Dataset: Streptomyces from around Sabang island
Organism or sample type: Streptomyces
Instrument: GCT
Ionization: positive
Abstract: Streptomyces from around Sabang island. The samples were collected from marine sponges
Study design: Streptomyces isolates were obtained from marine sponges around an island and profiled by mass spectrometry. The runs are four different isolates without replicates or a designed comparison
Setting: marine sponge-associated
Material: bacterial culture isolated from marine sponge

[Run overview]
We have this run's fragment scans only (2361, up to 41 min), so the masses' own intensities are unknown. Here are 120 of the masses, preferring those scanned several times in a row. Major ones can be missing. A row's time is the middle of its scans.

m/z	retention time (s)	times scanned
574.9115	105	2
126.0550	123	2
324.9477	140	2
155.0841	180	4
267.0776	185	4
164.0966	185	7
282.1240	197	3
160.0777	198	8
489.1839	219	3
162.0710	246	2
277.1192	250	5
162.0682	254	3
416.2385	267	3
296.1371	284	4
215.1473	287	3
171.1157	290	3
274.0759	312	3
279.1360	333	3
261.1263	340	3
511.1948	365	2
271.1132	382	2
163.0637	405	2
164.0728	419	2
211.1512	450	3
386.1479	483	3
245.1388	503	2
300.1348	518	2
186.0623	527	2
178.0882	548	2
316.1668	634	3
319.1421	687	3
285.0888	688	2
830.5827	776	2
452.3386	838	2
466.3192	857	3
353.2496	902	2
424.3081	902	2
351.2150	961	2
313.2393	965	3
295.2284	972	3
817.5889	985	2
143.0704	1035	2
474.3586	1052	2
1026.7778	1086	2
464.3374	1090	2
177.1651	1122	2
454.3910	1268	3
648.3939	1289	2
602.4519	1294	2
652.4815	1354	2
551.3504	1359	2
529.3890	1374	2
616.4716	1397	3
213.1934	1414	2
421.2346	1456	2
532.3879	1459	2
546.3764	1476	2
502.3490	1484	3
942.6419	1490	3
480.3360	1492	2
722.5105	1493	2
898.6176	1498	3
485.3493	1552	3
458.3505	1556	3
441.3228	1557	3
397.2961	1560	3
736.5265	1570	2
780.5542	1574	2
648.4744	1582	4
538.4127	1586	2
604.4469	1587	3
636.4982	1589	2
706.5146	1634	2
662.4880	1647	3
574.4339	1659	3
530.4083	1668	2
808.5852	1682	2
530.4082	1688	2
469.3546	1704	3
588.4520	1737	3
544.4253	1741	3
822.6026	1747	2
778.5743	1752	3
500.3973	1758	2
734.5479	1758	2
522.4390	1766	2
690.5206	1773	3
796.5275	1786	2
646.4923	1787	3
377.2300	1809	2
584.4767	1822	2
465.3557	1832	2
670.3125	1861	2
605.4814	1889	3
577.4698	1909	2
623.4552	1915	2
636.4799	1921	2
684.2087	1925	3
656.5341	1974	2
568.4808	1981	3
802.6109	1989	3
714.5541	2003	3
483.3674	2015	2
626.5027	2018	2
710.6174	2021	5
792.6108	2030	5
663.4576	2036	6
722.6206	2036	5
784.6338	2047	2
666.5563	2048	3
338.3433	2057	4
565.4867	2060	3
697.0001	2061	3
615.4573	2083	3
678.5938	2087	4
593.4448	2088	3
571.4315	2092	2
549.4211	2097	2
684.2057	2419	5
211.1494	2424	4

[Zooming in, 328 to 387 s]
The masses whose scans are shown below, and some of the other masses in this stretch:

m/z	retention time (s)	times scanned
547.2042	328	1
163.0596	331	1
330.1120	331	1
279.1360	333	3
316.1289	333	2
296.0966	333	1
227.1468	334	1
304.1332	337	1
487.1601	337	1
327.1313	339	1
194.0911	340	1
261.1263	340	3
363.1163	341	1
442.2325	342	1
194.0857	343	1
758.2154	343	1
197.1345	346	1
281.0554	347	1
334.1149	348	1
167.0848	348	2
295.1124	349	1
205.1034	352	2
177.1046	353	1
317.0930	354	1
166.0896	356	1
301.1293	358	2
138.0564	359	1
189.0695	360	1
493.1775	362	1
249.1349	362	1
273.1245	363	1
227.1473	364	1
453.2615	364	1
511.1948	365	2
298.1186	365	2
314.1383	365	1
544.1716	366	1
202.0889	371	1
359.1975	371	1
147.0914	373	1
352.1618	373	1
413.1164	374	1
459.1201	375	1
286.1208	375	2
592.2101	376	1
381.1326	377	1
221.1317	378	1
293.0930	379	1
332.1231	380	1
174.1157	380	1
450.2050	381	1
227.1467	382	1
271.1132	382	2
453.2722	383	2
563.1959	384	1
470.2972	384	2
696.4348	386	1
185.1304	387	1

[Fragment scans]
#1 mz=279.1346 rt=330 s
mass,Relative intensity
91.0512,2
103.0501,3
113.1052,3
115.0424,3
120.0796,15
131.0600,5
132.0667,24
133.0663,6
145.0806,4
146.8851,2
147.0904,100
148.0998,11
Likely alpha-ribazole, Cc1cc2ncn(C3OC(CO)C(O)C3O)c2cc1C (C14H18N2O4, [M+H]+). Likely class: Nucleoside and nucleotide analogues.
Ranked candidates for C14H18N2O4 [M+H]+:
- alpha-ribazole, Cc1cc2ncn(C3OC(CO)C(O)C3O)c2cc1C (80%)
- none of these (20%)
Annotated peaks:
- 131.0600: C8H7N2+
- 132.0667: C5H10NO3+
- 133.0663: C9H9O+
- 148.0998: C9H12N2+•

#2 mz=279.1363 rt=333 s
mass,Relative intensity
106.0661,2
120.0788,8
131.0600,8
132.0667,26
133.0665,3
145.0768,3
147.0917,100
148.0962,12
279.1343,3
Likely alpha-ribazole, Cc1cc2ncn(C3OC(CO)C(O)C3O)c2cc1C (C14H18N2O4, [M+H]+). Likely class: Nucleoside and nucleotide analogues.
Ranked candidates for C14H18N2O4 [M+H]+:
- alpha-ribazole, Cc1cc2ncn(C3OC(CO)C(O)C3O)c2cc1C (81%)
- none of these (19%)
Annotated peaks:
- 131.0600: C8H7N2+
- 132.0667: C5H10NO3+
- 147.0917: C9H11N2+ (piece *n1cnc2cc(C)c(C)cc21)
- 279.1343: C14H19N2O4+ (precursor)

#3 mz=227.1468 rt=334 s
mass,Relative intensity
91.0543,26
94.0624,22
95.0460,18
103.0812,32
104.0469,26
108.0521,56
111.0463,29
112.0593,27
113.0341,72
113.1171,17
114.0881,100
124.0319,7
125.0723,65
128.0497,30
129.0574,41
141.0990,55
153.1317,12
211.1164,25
No annotation.

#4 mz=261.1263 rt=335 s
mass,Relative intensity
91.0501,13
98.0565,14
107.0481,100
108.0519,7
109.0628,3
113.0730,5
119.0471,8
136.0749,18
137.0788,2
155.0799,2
Tentative composition C14H17N2O3+. Another ion of the same compound would help confirm this.

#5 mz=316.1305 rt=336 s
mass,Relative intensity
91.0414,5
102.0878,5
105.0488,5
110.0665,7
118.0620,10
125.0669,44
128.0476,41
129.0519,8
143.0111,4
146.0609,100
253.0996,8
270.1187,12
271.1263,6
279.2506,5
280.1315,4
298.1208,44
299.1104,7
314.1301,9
Ion C16H18N3O4+, likely [M+H]+ of C16H17N3O4; structure open.
Annotated peaks:
- 118.0620: C3H8N3O2+
- 146.0609: C9H8NO+
- 253.0996: C15H13N2O2+ loss of CH5NO2
- 298.1208: C16H16N3O3+ loss of H2O

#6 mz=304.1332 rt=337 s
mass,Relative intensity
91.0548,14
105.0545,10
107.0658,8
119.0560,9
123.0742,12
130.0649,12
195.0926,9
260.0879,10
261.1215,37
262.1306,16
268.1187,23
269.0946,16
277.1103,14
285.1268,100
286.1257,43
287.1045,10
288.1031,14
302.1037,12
Neutral losses: H2O + NH3 to 269.0946. Low-mass fragments fit 105.0545 C4H9O3+, 91.0548 C7H7+.

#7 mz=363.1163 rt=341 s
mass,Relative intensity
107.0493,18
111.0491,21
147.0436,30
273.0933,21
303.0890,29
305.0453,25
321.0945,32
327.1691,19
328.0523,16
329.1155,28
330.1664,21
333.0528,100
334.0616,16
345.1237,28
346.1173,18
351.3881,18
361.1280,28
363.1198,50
Not annotated.

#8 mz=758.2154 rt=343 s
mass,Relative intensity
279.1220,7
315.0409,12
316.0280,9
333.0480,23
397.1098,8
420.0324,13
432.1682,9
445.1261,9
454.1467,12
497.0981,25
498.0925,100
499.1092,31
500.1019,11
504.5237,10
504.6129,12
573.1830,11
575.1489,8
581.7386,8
Formula candidates: C32H40NO20+ 0.18.

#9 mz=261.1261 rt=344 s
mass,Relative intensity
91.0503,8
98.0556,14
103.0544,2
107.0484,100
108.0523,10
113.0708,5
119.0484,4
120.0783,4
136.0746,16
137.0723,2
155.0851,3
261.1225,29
Ion formula C14H17N2O3+; adduct and structure open. Likely class: Carboxylic acids and derivatives.
Annotated peaks:
- 91.0503: C2H7N2O2+
- 107.0484: C7H7O+
- 113.0708: C5H9N2O+
- 261.1225: C14H17N2O3+ (precursor)

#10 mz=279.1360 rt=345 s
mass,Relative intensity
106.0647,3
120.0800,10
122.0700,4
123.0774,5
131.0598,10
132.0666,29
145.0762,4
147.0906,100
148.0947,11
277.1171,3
Likely alpha-ribazole, Cc1cc2ncn(C3OC(CO)C(O)C3O)c2cc1C (C14H18N2O4, [M+H]+).
Ranked candidates for C14H18N2O4 [M+H]+:
- alpha-ribazole, Cc1cc2ncn(C3OC(CO)C(O)C3O)c2cc1C (81%)
- none of these (19%)
Annotated peaks:
- 120.0800: C8H10N+
- 123.0774: C3H11N2O3+
- 131.0598: C8H7N2+
- 132.0666: C5H10NO3+

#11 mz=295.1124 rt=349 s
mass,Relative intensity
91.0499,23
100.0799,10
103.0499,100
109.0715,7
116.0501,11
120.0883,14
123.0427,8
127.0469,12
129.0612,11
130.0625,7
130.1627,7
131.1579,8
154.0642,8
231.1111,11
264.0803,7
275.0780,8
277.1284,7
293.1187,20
Low-mass fragments fit 116.0501 C8H6N+, 103.0499 C3H7N2O2+.

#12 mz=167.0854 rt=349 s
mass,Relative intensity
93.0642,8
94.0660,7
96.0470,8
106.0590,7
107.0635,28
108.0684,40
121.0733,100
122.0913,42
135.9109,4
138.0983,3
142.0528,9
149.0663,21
Neutral losses: C2H4O2 to 107.0635.

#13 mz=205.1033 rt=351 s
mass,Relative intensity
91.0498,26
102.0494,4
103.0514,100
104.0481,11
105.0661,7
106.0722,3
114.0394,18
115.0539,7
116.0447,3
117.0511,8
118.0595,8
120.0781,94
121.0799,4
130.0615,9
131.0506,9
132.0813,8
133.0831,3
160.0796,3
Neutral losses: C3H9NO2 to 114.0394.

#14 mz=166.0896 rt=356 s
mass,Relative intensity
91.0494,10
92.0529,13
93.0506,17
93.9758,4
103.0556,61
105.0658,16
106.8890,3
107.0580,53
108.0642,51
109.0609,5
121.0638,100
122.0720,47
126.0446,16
Low-mass fragments fit 103.0556 C8H7+.

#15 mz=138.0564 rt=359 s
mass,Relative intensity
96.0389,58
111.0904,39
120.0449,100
Tentative composition C7H8NO2+.
Annotated peaks:
- 120.0449: C7H6NO+ loss of H2O

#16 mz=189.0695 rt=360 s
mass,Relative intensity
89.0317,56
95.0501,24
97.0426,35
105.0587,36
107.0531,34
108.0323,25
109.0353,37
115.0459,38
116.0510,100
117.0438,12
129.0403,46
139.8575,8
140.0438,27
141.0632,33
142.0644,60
Low-mass fragments fit 95.0501 C6H7O+.

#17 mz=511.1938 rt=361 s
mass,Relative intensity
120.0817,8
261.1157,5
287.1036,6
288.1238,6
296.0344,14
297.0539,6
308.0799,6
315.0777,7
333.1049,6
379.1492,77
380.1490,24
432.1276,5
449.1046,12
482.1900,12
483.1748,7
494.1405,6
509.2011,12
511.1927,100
Neutral losses: C5H8O4 to 379.1492. Low-mass fragments fit 120.0817 C8H10N+.

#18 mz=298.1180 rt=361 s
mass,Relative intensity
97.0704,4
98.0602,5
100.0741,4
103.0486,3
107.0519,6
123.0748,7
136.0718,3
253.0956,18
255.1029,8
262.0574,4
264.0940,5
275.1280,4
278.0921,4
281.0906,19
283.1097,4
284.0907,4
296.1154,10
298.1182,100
Neutral losses: NH3 to 281.0906, CH3NO to 253.0956.

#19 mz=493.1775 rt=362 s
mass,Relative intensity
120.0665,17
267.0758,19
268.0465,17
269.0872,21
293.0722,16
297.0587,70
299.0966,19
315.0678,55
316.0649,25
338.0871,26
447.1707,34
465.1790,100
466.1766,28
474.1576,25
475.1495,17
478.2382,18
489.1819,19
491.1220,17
Neutral losses: CO to 465.1790, CH2O2 to 447.1707. Low-mass fragments fit 120.0665 C4H10NO3+.

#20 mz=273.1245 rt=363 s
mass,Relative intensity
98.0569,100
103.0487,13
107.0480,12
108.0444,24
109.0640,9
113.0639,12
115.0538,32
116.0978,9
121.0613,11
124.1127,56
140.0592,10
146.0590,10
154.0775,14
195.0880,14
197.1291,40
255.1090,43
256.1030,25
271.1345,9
Low-mass fragments fit 124.1127 C8H14N+.

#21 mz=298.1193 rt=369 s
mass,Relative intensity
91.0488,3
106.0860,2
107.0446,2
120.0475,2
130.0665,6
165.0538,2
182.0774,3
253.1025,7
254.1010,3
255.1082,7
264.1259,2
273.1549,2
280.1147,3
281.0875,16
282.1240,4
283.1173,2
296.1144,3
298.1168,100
Low-mass fragments fit 130.0665 C9H8N+, 106.0860 C4H12NO2+. Possible markers: 130.0665 (indole methylene).

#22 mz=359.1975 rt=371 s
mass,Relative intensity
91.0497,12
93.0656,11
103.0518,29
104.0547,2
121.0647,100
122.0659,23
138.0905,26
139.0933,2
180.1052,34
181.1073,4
Ion formula C20H27N2O4+; adduct and structure open.
Annotated peaks:
- 91.0497: C2H7N2O2+
- 93.0656: C2H9N2O2+
- 121.0647: C8H9O+

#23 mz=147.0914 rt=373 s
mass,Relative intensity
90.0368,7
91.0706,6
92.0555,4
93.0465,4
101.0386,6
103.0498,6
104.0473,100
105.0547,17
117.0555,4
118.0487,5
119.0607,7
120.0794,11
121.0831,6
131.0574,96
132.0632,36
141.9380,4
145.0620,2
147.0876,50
Neutral losses: HCN to 120.0794. Low-mass fragments fit 101.0386 C8H5+.

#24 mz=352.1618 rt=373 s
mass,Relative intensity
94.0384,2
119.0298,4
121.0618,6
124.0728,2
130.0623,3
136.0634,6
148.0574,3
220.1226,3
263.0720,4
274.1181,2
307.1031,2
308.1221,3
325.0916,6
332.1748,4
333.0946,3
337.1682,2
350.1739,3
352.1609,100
Neutral losses: C2H7N to 307.1031.

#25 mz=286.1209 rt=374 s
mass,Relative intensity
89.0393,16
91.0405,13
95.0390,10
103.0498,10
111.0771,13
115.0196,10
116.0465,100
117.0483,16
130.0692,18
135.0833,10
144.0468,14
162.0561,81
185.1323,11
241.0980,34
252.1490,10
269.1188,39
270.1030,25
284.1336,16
Tentative composition C15H16N3O3+.
Ranked candidates for C15H15N3O3 [M+H]+:
- 2-(3-oxo-1,4-diazepane-1-carbonyl)-1H-quinolin-4-one, O=C1CN(C(=O)c2cc(=O)c3ccccc3[nH]2)CCCN1 (14%)
- none of these (86%)
Annotated peaks:
- 89.0393: C7H5+
- 103.0498: C3H7N2O2+
- 116.0465: C3H6N3O2+
- 162.0561: C9H8NO2+
- 241.0980: C14H13N2O2+ loss of CH3NO

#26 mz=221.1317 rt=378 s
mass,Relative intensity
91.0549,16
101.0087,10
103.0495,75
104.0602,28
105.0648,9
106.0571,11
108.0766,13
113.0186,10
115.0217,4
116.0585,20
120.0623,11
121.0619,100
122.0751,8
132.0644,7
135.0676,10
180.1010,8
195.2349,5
Low-mass fragments fit 103.0495 C3H7N2O2+, 91.0549 C7H7+. Possible markers: 91.0549 (benzyl or tropylium).

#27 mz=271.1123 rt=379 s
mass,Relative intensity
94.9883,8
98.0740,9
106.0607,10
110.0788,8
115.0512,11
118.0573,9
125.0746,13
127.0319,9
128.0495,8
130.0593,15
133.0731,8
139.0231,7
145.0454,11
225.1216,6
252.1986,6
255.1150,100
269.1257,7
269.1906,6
No confident match or formula.

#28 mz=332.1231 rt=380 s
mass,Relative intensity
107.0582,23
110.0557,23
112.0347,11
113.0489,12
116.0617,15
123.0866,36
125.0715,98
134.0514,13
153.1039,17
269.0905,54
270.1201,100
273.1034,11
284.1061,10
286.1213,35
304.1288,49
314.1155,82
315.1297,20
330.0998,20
Neutral losses: CO to 304.1288.

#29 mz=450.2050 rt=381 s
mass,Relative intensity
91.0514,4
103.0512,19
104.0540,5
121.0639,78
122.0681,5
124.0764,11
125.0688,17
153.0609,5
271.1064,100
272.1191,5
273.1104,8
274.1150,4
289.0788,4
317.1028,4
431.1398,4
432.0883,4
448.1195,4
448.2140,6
Tentative composition C25H28N3O5+.

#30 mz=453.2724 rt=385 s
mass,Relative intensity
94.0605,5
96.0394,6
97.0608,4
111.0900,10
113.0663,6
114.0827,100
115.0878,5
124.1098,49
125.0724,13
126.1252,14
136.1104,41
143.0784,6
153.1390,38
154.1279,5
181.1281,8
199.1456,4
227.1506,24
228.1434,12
Low-mass fragments fit 153.1390 C9H17N2+, 125.0724 C6H9N2O+.

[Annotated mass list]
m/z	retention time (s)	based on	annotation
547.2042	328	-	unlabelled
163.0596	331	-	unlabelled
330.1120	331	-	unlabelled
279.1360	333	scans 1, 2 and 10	likely alpha-ribazole, C14H18N2O4 [M+H]+
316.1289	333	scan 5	probably C16H17N3O4 [M+H]+
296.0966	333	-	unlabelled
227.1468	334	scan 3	unlabelled
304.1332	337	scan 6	unlabelled
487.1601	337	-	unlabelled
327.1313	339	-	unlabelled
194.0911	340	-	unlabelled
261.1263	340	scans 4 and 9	tentatively C14H17N2O3+
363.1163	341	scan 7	unlabelled
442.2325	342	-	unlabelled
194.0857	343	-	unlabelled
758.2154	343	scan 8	unlabelled
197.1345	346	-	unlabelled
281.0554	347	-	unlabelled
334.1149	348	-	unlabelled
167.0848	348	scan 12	unlabelled
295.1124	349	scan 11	unlabelled
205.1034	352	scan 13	unlabelled
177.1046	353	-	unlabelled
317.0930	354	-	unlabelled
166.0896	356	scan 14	unlabelled
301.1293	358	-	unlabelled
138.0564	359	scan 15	tentatively C7H8NO2+
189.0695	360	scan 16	unlabelled
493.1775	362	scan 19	unlabelled
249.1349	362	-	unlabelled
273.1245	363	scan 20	unlabelled
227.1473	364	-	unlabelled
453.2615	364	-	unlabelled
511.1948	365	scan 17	unlabelled
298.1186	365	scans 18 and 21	unlabelled
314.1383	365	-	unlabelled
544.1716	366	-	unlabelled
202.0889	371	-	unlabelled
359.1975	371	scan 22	C20H27N2O4+
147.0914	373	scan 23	unlabelled
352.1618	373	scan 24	unlabelled
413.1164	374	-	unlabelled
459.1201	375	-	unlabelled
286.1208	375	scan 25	tentatively C15H16N3O3+
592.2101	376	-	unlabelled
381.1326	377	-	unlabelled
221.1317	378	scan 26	unlabelled
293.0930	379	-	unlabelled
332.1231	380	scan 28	unlabelled
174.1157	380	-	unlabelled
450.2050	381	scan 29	tentatively C25H28N3O5+
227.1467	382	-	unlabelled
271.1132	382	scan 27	unlabelled
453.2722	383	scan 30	unlabelled
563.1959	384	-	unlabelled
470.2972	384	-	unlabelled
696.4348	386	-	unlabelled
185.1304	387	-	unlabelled